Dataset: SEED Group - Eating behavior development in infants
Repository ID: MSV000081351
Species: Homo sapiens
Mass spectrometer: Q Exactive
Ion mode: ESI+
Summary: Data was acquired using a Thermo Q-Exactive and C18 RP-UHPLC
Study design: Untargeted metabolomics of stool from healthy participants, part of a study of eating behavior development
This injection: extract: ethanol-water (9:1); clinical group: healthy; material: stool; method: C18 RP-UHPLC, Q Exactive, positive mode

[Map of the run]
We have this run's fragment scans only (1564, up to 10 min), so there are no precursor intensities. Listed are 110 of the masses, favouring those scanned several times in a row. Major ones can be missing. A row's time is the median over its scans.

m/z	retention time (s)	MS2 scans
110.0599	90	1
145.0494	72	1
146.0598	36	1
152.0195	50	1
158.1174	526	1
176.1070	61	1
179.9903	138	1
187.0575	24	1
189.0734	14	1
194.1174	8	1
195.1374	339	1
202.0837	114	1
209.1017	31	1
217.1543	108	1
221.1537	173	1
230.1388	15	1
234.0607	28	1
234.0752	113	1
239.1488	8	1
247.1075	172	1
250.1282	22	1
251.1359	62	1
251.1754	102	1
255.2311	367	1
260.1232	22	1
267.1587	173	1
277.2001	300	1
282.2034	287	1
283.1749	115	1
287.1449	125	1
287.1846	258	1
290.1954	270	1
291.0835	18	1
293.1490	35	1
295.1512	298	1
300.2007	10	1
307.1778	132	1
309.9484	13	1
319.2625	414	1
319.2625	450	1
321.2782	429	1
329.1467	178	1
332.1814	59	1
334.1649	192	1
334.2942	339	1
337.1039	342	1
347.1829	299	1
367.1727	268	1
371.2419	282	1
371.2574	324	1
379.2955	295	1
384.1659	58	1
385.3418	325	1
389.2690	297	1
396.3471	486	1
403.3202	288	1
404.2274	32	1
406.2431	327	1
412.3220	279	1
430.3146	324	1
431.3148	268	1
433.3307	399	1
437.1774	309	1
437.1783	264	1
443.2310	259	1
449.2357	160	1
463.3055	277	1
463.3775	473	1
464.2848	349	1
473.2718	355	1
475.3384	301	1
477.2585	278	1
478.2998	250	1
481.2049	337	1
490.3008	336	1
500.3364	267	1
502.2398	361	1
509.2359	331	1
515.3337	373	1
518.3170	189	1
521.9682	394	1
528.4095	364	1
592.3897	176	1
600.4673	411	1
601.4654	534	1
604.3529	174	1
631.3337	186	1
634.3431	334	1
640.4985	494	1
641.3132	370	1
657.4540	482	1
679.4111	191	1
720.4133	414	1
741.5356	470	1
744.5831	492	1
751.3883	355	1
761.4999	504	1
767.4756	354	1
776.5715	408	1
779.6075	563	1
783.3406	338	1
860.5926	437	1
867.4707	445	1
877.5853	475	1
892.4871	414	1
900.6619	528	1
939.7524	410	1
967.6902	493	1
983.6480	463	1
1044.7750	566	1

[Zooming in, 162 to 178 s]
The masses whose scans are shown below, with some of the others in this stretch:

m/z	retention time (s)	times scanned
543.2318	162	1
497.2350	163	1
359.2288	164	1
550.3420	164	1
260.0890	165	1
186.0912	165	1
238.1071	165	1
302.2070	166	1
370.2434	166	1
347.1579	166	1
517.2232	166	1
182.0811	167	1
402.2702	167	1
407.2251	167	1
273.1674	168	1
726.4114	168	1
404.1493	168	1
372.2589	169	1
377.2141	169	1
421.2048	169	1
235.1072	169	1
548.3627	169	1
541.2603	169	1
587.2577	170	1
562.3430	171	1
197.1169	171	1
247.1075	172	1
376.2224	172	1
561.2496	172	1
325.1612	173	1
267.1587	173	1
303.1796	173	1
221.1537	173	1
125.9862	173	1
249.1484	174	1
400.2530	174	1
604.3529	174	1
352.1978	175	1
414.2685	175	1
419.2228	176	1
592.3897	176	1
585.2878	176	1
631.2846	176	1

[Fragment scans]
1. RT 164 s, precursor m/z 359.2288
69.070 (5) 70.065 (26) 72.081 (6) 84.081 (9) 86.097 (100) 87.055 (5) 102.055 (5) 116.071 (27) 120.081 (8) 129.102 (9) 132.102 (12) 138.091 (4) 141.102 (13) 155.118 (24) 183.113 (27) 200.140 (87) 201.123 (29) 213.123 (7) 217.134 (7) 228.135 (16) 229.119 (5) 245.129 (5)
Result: Tentatively Asn-Leu-Ile, CCC(C)C(NC(=O)C(CC(C)C)NC(=O)C(N)CC(N)=O)C(=O)O or a related isomer (C16H30N4O5, [M+H]+). Estimated probability 0.52.
Peak assignments:
  m/z 245.129 C14H17N2O2+
  m/z 229.119 C10H17N2O4+ loss of C6H14N2O
  m/z 228.135 C10H18N3O3+ loss of C6H13NO2
  m/z 217.134 C13H17N2O+
  m/z 213.123 C10H17N2O3+ loss of C6H14N2O2
  m/z 201.123 C9H17N2O3+ loss of C7H14N2O2
  m/z 200.140 C9H18N3O2+ loss of C7H13NO3
  m/z 183.113 C9H15N2O2+ loss of C7H16N2O3
  m/z 155.118 C8H15N2O+
  m/z 141.102 C7H13N2O+
  m/z 138.091 C8H12NO+
  m/z 132.102 C6H14NO2+
  m/z 129.102 C6H13N2O+
  m/z 120.081 C8H10N+
  m/z 116.071 C5H10NO2+
  m/z 102.055 C4H8NO2+
  m/z 87.055 C3H7N2O+
  m/z 86.097 C5H12N+
  m/z 84.081 C5H10N+
  m/z 72.081 C4H10N+
  m/z 70.065 C4H8N+
  m/z 69.070 C5H9+

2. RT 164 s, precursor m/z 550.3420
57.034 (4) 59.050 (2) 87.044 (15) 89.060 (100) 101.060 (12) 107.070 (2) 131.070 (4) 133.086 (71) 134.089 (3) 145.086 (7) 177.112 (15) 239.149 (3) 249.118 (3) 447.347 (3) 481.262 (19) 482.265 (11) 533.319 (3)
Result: Tentatively OCCOCCOCCOCC(COCCOCCO)(COCCOCCO)COCCOCCO or a related isomer (C23H48O13, [M+NH4]+). Estimated probability 0.51.
Peak assignments:
  m/z 177.112 C8H17O4+
  m/z 145.086 C7H13O3+
  m/z 101.060 C5H9O2+
  m/z 89.060 C4H9O2+
  m/z 87.044 C4H7O2+
  m/z 57.034 C3H5O+

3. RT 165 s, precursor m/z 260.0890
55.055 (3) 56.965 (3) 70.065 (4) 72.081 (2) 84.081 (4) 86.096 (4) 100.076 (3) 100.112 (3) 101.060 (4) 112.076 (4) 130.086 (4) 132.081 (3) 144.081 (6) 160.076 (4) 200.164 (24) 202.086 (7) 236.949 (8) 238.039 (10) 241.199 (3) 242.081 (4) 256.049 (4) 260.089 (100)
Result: Ion formula C12H15NNaO4+; adduct and structure open. This ion alone may not settle the call.

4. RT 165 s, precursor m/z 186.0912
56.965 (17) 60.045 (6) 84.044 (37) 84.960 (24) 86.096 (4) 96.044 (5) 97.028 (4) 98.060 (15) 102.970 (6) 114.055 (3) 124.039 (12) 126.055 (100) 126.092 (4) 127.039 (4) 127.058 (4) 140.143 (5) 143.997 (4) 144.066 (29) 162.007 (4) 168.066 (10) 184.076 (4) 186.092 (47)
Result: Ion formula C12H12NO+; adduct and structure open. Possibly formed in the source. Some main peaks are unassigned, so the spectrum may be mixed.

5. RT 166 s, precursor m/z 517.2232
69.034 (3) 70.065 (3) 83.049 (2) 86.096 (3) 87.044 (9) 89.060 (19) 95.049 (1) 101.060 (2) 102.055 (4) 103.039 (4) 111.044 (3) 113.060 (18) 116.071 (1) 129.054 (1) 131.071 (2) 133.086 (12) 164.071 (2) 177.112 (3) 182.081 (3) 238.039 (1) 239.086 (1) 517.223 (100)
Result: Tentative formulas, best first: C19H37N2O14+, score 0.65. Top candidate: [M+H]+ of C19H36N2O14. If C19H37N2O14+: fragments: 182.081 C9H12NO3+, 177.112 C8H17O4+, 164.071 C9H10NO2+, 131.071 C6H11O3+, 129.054 C6H9O3+, 116.071 C5H10NO2+, 113.060 C6H9O2+, 111.044 C6H7O2+, 103.039 C4H7O3+, 102.055 C4H8NO2+, 101.060 C5H9O2+, 95.049 C6H7O+, 89.060 C4H9O2+, 87.044 C4H7O2+, 86.096 C5H12N+, 83.049 C5H7O+, 70.065 C4H8N+, 69.034 C4H5O+.

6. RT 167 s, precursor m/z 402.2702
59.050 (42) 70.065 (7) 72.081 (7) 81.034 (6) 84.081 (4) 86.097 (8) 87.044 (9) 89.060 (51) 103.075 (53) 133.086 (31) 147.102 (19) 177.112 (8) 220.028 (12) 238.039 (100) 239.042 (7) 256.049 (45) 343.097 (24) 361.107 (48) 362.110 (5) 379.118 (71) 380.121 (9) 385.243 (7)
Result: Ion formula C17H40NO9+; adduct and structure open. A better scan would help confirm this. Some main peaks are unassigned, so the spectrum may be mixed.

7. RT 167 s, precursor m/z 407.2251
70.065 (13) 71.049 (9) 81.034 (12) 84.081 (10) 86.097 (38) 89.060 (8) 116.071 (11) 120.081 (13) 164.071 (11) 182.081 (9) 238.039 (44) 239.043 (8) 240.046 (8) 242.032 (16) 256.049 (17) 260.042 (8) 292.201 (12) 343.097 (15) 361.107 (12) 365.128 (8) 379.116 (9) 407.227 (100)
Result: By mass alone: 120.081 C8H10N+, 116.071 C5H10NO2+, 89.060 C4H9O2+, 86.097 C5H12N+, 84.081 C5H10N+, 81.034 C5H5O+, 71.049 C4H7O+, 70.065 C4H8N+. Often a marker: 120.081 (phenylalanine immonium), 89.060 (polyethylene glycol unit), 86.097 (leucine or isoleucine immonium); isomers are possible.

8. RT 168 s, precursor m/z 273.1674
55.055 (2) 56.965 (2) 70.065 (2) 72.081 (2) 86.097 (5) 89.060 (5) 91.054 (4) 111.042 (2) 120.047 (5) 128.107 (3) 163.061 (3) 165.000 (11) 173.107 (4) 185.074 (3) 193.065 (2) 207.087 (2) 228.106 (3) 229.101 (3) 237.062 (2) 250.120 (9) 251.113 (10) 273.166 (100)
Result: By mass alone: 128.107 C7H14NO+, 91.054 C7H7+, 89.060 C4H9O2+, 86.097 C5H12N+, 72.081 C4H10N+, 70.065 C4H8N+, 55.055 C4H7+. Often a marker: 91.054 (benzyl or tropylium), 89.060 (polyethylene glycol unit), 86.097 (leucine or isoleucine immonium); isomers are possible.

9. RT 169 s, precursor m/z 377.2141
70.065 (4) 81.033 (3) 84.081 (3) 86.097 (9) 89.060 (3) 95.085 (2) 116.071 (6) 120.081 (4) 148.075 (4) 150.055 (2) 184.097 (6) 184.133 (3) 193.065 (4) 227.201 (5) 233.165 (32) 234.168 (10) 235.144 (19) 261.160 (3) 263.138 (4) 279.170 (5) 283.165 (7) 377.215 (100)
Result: By mass alone: 120.081 C8H10N+, 116.071 C5H10NO2+, 95.085 C7H11+, 89.060 C4H9O2+, 86.097 C5H12N+, 84.081 C5H10N+, 70.065 C4H8N+. Often a marker: 86.097 (leucine or isoleucine immonium); isomers are possible.

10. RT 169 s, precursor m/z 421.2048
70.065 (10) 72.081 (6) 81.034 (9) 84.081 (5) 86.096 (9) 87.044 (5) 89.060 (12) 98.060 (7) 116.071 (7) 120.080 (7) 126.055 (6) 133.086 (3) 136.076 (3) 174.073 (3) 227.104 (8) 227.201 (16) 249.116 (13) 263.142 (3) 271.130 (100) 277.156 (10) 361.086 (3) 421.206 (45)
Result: By mass alone: 126.055 C6H8NO2+, 120.080 C8H10N+, 116.071 C5H10NO2+, 98.060 C5H8NO+, 89.060 C4H9O2+, 86.096 C5H12N+, 84.081 C5H10N+, 81.034 C5H5O+, 72.081 C4H10N+, 70.065 C4H8N+.

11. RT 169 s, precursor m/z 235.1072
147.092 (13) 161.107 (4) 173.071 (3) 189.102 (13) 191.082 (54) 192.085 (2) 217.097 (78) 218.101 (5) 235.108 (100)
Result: [M+H]+ of C12H14N2O3; best candidate, uncertain: 4-(2-hydroxyethyl)-6,7-dimethyl-1H-quinoxaline-2,3-dione, Cc1cc2[nH]c(=O)c(=O)n(CCO)c2cc1C. Estimated probability 0.56.
Chance of each structure for C12H14N2O3 [M+H]+:
  56% 4-(2-hydroxyethyl)-6,7-dimethyl-1H-quinoxaline-2,3-dione, Cc1cc2[nH]c(=O)c(=O)n(CCO)c2cc1C
  44% other
Peak assignments:
  m/z 235.108 C12H15N2O3+ precursor
  m/z 217.097 C12H13N2O2+ loss of H2O
  m/z 191.082 C10H11N2O2+ loss of C2H4O
  m/z 189.102 C11H13N2O+ loss of CH2O2
  m/z 173.071 C10H9N2O+ loss of C2H6O2
  m/z 161.107 C10H13N2+ loss of C2H2O3
  m/z 147.092 C9H11N2+ loss of C3H4O3

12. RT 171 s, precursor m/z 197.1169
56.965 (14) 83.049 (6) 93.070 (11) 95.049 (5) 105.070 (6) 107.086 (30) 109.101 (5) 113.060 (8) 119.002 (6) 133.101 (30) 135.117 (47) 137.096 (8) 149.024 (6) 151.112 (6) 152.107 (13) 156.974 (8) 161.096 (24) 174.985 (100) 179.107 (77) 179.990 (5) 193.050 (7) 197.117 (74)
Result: Ion formula C11H17O3+; adduct and structure open. Estimated probability 1.00.
Peak assignments:
  m/z 197.117 C11H17O3+ precursor
  m/z 179.107 C11H15O2+ loss of H2O
  m/z 161.096 C11H13O+ loss of 2 H2O
  m/z 151.112 C10H15O+ loss of CH2O2
  m/z 137.096 C9H13O+ loss of C2H4O2
  m/z 135.117 C10H15+ loss of CH2O3
  m/z 113.060 C6H9O2+ loss of C5H8O
  m/z 109.101 C8H13+ loss of C3H4O3
  m/z 107.086 C8H11+ loss of C3H6O3
  m/z 105.070 C8H9+ loss of C3H8O3
  m/z 95.049 C6H7O+ loss of C5H10O2
  m/z 93.070 C7H9+ loss of C4H8O3
  m/z 83.049 C5H7O+ loss of C6H10O2

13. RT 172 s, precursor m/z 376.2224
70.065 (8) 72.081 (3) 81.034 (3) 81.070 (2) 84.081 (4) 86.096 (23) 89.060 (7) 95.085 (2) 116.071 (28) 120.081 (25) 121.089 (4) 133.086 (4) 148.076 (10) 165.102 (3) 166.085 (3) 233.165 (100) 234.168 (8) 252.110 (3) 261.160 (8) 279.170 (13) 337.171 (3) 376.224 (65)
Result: Ion C20H30N3O4+, likely [M+H]+ of C20H29N3O4; structure open. Estimated probability 0.85.
Chance of each structure for C20H29N3O4 [M+H]+:
  5% Phe-Ile-Pro, CCC(C)C(NC(=O)C(N)Cc1ccccc1)C(=O)N1CCCC1C(=O)O
  4% Leu-Phe-Pro, CC(C)CC(N)C(=O)NC(Cc1ccccc1)C(=O)N1CCCC1C(=O)O
  4% Phe-Leu-Pro, CC(C)CC(NC(=O)C(N)Cc1ccccc1)C(=O)N1CCCC1C(=O)O
  4% Ile-Phe-Pro, CCC(C)C(N)C(=O)NC(Cc1ccccc1)C(=O)N1CCCC1C(=O)O
  83% other
Peak assignments:
  m/z 376.224 C20H30N3O4+ precursor
  m/z 279.170 C15H23N2O3+ loss of C5H7NO
  m/z 261.160 C15H21N2O2+ loss of C5H9NO2
  m/z 233.165 C14H21N2O+ loss of C6H9NO3
  m/z 148.076 C9H10NO+
  m/z 120.081 C8H10N+
  m/z 116.071 C5H10NO2+
  m/z 86.096 C5H12N+
  m/z 70.065 C4H8N+

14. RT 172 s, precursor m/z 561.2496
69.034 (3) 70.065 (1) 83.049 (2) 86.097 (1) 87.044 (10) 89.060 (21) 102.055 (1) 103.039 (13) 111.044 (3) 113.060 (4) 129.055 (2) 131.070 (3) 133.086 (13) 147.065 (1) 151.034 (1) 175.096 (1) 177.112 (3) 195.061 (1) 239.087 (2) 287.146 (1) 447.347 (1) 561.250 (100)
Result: By mass alone: 131.070 C6H11O3+, 129.055 C6H9O3+, 113.060 C6H9O2+, 111.044 C6H7O2+, 103.039 C4H7O3+, 102.055 C4H8NO2+, 89.060 C4H9O2+, 87.044 C4H7O2+, 86.097 C5H12N+, 83.049 C5H7O+, 70.065 C4H8N+, 69.034 C4H5O+. Often a marker: 89.060 (polyethylene glycol unit); isomers are possible. Tentative formulas, best first: C21H41N2O15+, score 0.28.

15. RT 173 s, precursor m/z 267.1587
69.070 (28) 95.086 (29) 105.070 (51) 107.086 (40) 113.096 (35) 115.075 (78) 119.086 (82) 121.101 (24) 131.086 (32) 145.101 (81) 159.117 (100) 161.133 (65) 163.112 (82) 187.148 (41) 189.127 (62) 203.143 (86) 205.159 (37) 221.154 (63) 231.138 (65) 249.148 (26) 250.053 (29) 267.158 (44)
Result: Ion formula C15H23O4+; adduct and structure open. Estimated probability 1.00.
Peak assignments:
  m/z 267.158 C15H23O4+ precursor
  m/z 249.148 C15H21O3+ loss of H2O
  m/z 231.138 C15H19O2+ loss of 2 H2O
  m/z 221.154 C14H21O2+ loss of CH2O2
  m/z 205.159 C14H21O+ loss of CH2O3
  m/z 203.143 C14H19O+ loss of CH2O2 + H2O
  m/z 189.127 C13H17O+ loss of C2H6O3
  m/z 187.148 C14H19+ loss of CH4O4
  m/z 163.112 C11H15O+ loss of C4H8O3
  m/z 161.133 C12H17+ loss of C3H6O4
  m/z 159.117 C12H15+ loss of C3H8O4
  m/z 145.101 C11H13+ loss of C4H10O4
  m/z 131.086 C10H11+ loss of C5H12O4
  m/z 121.101 C9H13+ loss of C6H10O4
  m/z 119.086 C9H11+ loss of C6H12O4
  m/z 115.075 C6H11O2+ loss of C9H12O2
  m/z 113.096 C7H13O+ loss of C8H10O3
  m/z 107.086 C8H11+ loss of C7H12O4
  m/z 105.070 C8H9+ loss of C7H14O4
  m/z 95.086 C7H11+ loss of C8H12O4
  m/z 69.070 C5H9+ loss of C10H14O4

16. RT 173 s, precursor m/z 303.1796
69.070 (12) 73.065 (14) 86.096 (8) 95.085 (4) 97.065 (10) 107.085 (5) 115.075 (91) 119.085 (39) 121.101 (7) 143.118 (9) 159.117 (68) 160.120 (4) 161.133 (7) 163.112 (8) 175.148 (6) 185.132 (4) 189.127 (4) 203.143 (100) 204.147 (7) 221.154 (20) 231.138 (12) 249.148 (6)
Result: Ion C15H27O6+, likely [M+H]+ of C15H26O6; structure open. Estimated probability 0.75.
Peak assignments:
  m/z 249.148 C15H21O3+ loss of 3 H2O
  m/z 231.138 C15H19O2+
  m/z 221.154 C14H21O2+
  m/z 203.143 C14H19O+
  m/z 189.127 C13H17O+
  m/z 185.132 C14H17+
  m/z 175.148 C13H19+
  m/z 163.112 C11H15O+
  m/z 161.133 C12H17+
  m/z 159.117 C12H15+
  m/z 121.101 C9H13+ loss of C6H14O6
  m/z 119.085 C9H11+
  m/z 115.075 C6H11O2+ loss of C9H16O4
  m/z 107.085 C8H11+ loss of C7H16O6
  m/z 97.065 C6H9O+
  m/z 95.085 C7H11+
  m/z 73.065 C4H9O+
  m/z 69.070 C5H9+

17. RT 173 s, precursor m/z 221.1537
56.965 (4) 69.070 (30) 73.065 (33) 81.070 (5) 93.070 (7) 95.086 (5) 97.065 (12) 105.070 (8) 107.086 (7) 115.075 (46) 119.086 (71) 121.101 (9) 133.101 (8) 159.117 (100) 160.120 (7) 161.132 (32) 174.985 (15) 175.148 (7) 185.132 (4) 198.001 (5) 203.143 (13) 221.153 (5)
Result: Ion C14H21O2+, likely [M+H]+ of C14H20O2; structure open. Estimated probability 0.89.
Peak assignments:
  m/z 221.153 C14H21O2+ precursor
  m/z 203.143 C14H19O+ loss of H2O
  m/z 175.148 C13H19+ loss of CH2O2
  m/z 161.132 C12H17+ loss of C2H4O2
  m/z 159.117 C12H15+ loss of C2H6O2
  m/z 121.101 C9H13+ loss of C5H8O2
  m/z 119.086 C9H11+ loss of C5H10O2
  m/z 115.075 C6H11O2+ loss of C8H10
  m/z 107.086 C8H11+ loss of C6H10O2
  m/z 105.070 C8H9+ loss of C6H12O2
  m/z 97.065 C6H9O+ loss of C8H12O
  m/z 95.086 C7H11+ loss of C7H10O2
  m/z 93.070 C7H9+ loss of C7H12O2
  m/z 81.070 C6H9+ loss of C8H12O2
  m/z 73.065 C4H9O+ loss of C10H12O
  m/z 69.070 C5H9+ loss of C9H12O2

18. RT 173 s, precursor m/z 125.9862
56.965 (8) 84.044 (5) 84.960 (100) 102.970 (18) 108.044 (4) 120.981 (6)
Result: Probably not a sample metabolite as such: calcium adduct ion, CaC3H4NO2+. Estimated probability 0.65.

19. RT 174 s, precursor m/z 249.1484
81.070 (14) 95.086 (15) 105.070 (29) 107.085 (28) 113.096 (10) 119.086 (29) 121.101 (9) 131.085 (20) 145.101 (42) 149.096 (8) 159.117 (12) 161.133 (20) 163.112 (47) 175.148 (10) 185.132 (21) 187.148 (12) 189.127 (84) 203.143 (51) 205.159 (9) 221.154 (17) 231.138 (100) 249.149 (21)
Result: Ion formula C15H21O3+; adduct and structure open. Estimated probability 1.00. Class: Prenol lipids.
Peak assignments:
  m/z 249.149 C15H21O3+ precursor
  m/z 231.138 C15H19O2+ loss of H2O
  m/z 221.154 C14H21O2+ loss of CO
  m/z 205.159 C14H21O+ loss of CO2
  m/z 203.143 C14H19O+ loss of CH2O2
  m/z 189.127 C13H17O+ loss of C2H4O2
  m/z 187.148 C14H19+ loss of CH2O3
  m/z 185.132 C14H17+ loss of CH2O2 + H2O
  m/z 175.148 C13H19+ loss of C2H2O3
  m/z 163.112 C11H15O+ loss of C4H6O2
  m/z 161.133 C12H17+ loss of C3H4O3
  m/z 159.117 C12H15+ loss of C3H6O3
  m/z 149.096 C10H13O+ loss of C5H8O2
  m/z 145.101 C11H13+ loss of C4H8O3
  m/z 131.085 C10H11+ loss of C5H10O3
  m/z 121.101 C9H13+ loss of C6H8O3
  m/z 119.086 C9H11+ loss of C6H10O3
  m/z 113.096 C7H13O+ loss of C8H8O2
  m/z 107.085 C8H11+ loss of C7H10O3
  m/z 105.070 C8H9+ loss of C7H12O3
  m/z 95.086 C7H11+ loss of C8H10O3
  m/z 81.070 C6H9+ loss of C9H12O3

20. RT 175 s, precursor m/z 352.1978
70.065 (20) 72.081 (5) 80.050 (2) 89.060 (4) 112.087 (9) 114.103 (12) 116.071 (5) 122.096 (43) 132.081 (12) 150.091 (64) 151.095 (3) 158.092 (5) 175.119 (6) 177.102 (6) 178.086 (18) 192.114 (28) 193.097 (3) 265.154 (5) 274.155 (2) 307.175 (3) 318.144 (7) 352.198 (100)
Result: By mass alone: 150.091 C9H12NO+, 132.081 C9H10N+, 122.096 C8H12N+, 116.071 C5H10NO2+, 89.060 C4H9O2+, 72.081 C4H10N+, 70.065 C4H8N+. Often a marker: 70.065 (proline immonium); isomers are possible.

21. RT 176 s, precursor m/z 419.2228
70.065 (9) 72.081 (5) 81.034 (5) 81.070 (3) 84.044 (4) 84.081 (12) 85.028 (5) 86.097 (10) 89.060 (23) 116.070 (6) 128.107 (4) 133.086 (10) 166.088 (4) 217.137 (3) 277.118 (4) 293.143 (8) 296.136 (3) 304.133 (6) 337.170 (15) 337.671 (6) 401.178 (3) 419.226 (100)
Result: By mass alone: 128.107 C7H14NO+, 116.070 C5H10NO2+, 89.060 C4H9O2+, 86.097 C5H12N+, 85.028 C4H5O2+, 84.081 C5H10N+, 84.044 C4H6NO+, 81.070 C6H9+, 81.034 C5H5O+, 72.081 C4H10N+, 70.065 C4H8N+. Often a marker: 89.060 (polyethylene glycol unit), 86.097 (leucine or isoleucine immonium), 84.081 (lysine or pipecolate immonium); isomers are possible.

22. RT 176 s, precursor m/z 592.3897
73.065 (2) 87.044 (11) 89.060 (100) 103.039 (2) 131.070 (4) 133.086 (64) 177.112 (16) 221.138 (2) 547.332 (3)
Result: Ion C26H58NO13+, likely [M+NH4]+ of C26H54O13; structure open. Estimated probability 0.77.
Chance of each structure for C26H54O13 [M+NH4]+:
  43% CCOCCOCCOCCOCCOCCOCCOCCOCCOCCOCCOCCOCCO
  5% OCCOCCOCCOCCOCCOCCCCOCCOCCOCCOCCOCCOCCO
  52% other
Peak assignments:
  m/z 177.112 C8H17O4+
  m/z 89.060 C4H9O2+
  m/z 87.044 C4H7O2+

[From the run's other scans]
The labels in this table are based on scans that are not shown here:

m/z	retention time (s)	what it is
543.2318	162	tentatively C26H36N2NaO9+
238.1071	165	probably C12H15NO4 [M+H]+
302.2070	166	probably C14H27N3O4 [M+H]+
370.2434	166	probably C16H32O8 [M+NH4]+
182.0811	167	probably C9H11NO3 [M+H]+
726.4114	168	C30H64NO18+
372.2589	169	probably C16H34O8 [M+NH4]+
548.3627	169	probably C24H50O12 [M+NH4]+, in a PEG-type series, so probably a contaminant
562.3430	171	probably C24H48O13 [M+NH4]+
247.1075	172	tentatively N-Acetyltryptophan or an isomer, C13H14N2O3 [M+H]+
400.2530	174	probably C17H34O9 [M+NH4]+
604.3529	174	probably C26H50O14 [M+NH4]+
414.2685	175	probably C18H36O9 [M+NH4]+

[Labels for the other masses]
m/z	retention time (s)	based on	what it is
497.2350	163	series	likely a PEG-type polymer or detergent, in a series with steps of C2H4O
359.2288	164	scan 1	tentatively Asn-Leu-Ile or an isomer, C16H30N4O5 [M+H]+
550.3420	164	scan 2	tentatively OCCOCCOCCOCC(COCCOCCO)(COCCOCCO)COCCOCCO or an isomer, C23H48O13 [M+NH4]+, usually a lab contaminant
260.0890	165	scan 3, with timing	probably [M+Na]+ of the molecule that gives 238.1071 (C12H15NO4)
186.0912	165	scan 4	probably C12H12NO+ (the spectrum may be mixed)
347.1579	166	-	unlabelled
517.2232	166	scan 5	unlabelled
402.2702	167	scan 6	probably C17H40NO9+ (the spectrum may be mixed)
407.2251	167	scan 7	unlabelled
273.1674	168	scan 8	unlabelled
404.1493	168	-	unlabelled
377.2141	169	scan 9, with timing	probably [M+Na]+ of the molecule that gives 372.2589 (C16H34O8)
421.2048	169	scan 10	unlabelled
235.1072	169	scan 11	tentatively 4-(2-hydroxyethyl)-6,7-dimethyl-1H-quinoxaline-2,3-dione, C12H14N2O3 [M+H]+
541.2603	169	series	likely a PEG-type polymer or detergent, in a series with steps of C2H4O
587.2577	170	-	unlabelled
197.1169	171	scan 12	C11H17O3+
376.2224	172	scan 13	probably C20H29N3O4 [M+H]+
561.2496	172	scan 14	unlabelled
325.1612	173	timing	probably [M+Na]+ of the molecule that gives 303.1796 (C15H26O6)
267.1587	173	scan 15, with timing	probably [M+H-2H2O]+ of the molecule that gives 303.1796 (C15H26O6)
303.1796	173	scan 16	probably C15H26O6 [M+H]+
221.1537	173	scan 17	probably C14H20O2 [M+H]+
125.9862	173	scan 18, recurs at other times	probably a calcium adduct ion (perhaps background, or a peak's tail)
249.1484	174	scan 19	C15H21O3+
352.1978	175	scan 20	unlabelled
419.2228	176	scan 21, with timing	probably [M+Na]+ of the molecule that gives 414.2685 (C18H36O9)
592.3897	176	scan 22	probably C26H54O13 [M+NH4]+, in a PEG-type series, so probably a contaminant
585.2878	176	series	likely a PEG-type polymer or detergent, in a series with steps of C2H4O
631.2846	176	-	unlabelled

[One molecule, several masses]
- At 165 s, 2 masses probably come from one molecule, C12H15NO4: 238.1071 [M+H]+ and 260.0890 [M+Na]+.
- At 169 s, 2 masses probably come from one molecule, C16H34O8: 372.2589 [M+NH4]+ and 377.2141 [M+Na]+.
- At 173 s, 3 masses probably come from one molecule, C15H26O6: 303.1796 [M+H]+, 325.1612 [M+Na]+ and 267.1587 [M+H-2H2O]+.
- At 175 s, 2 masses probably come from one molecule, C18H36O9: 414.2685 [M+NH4]+ and 419.2228 [M+Na]+.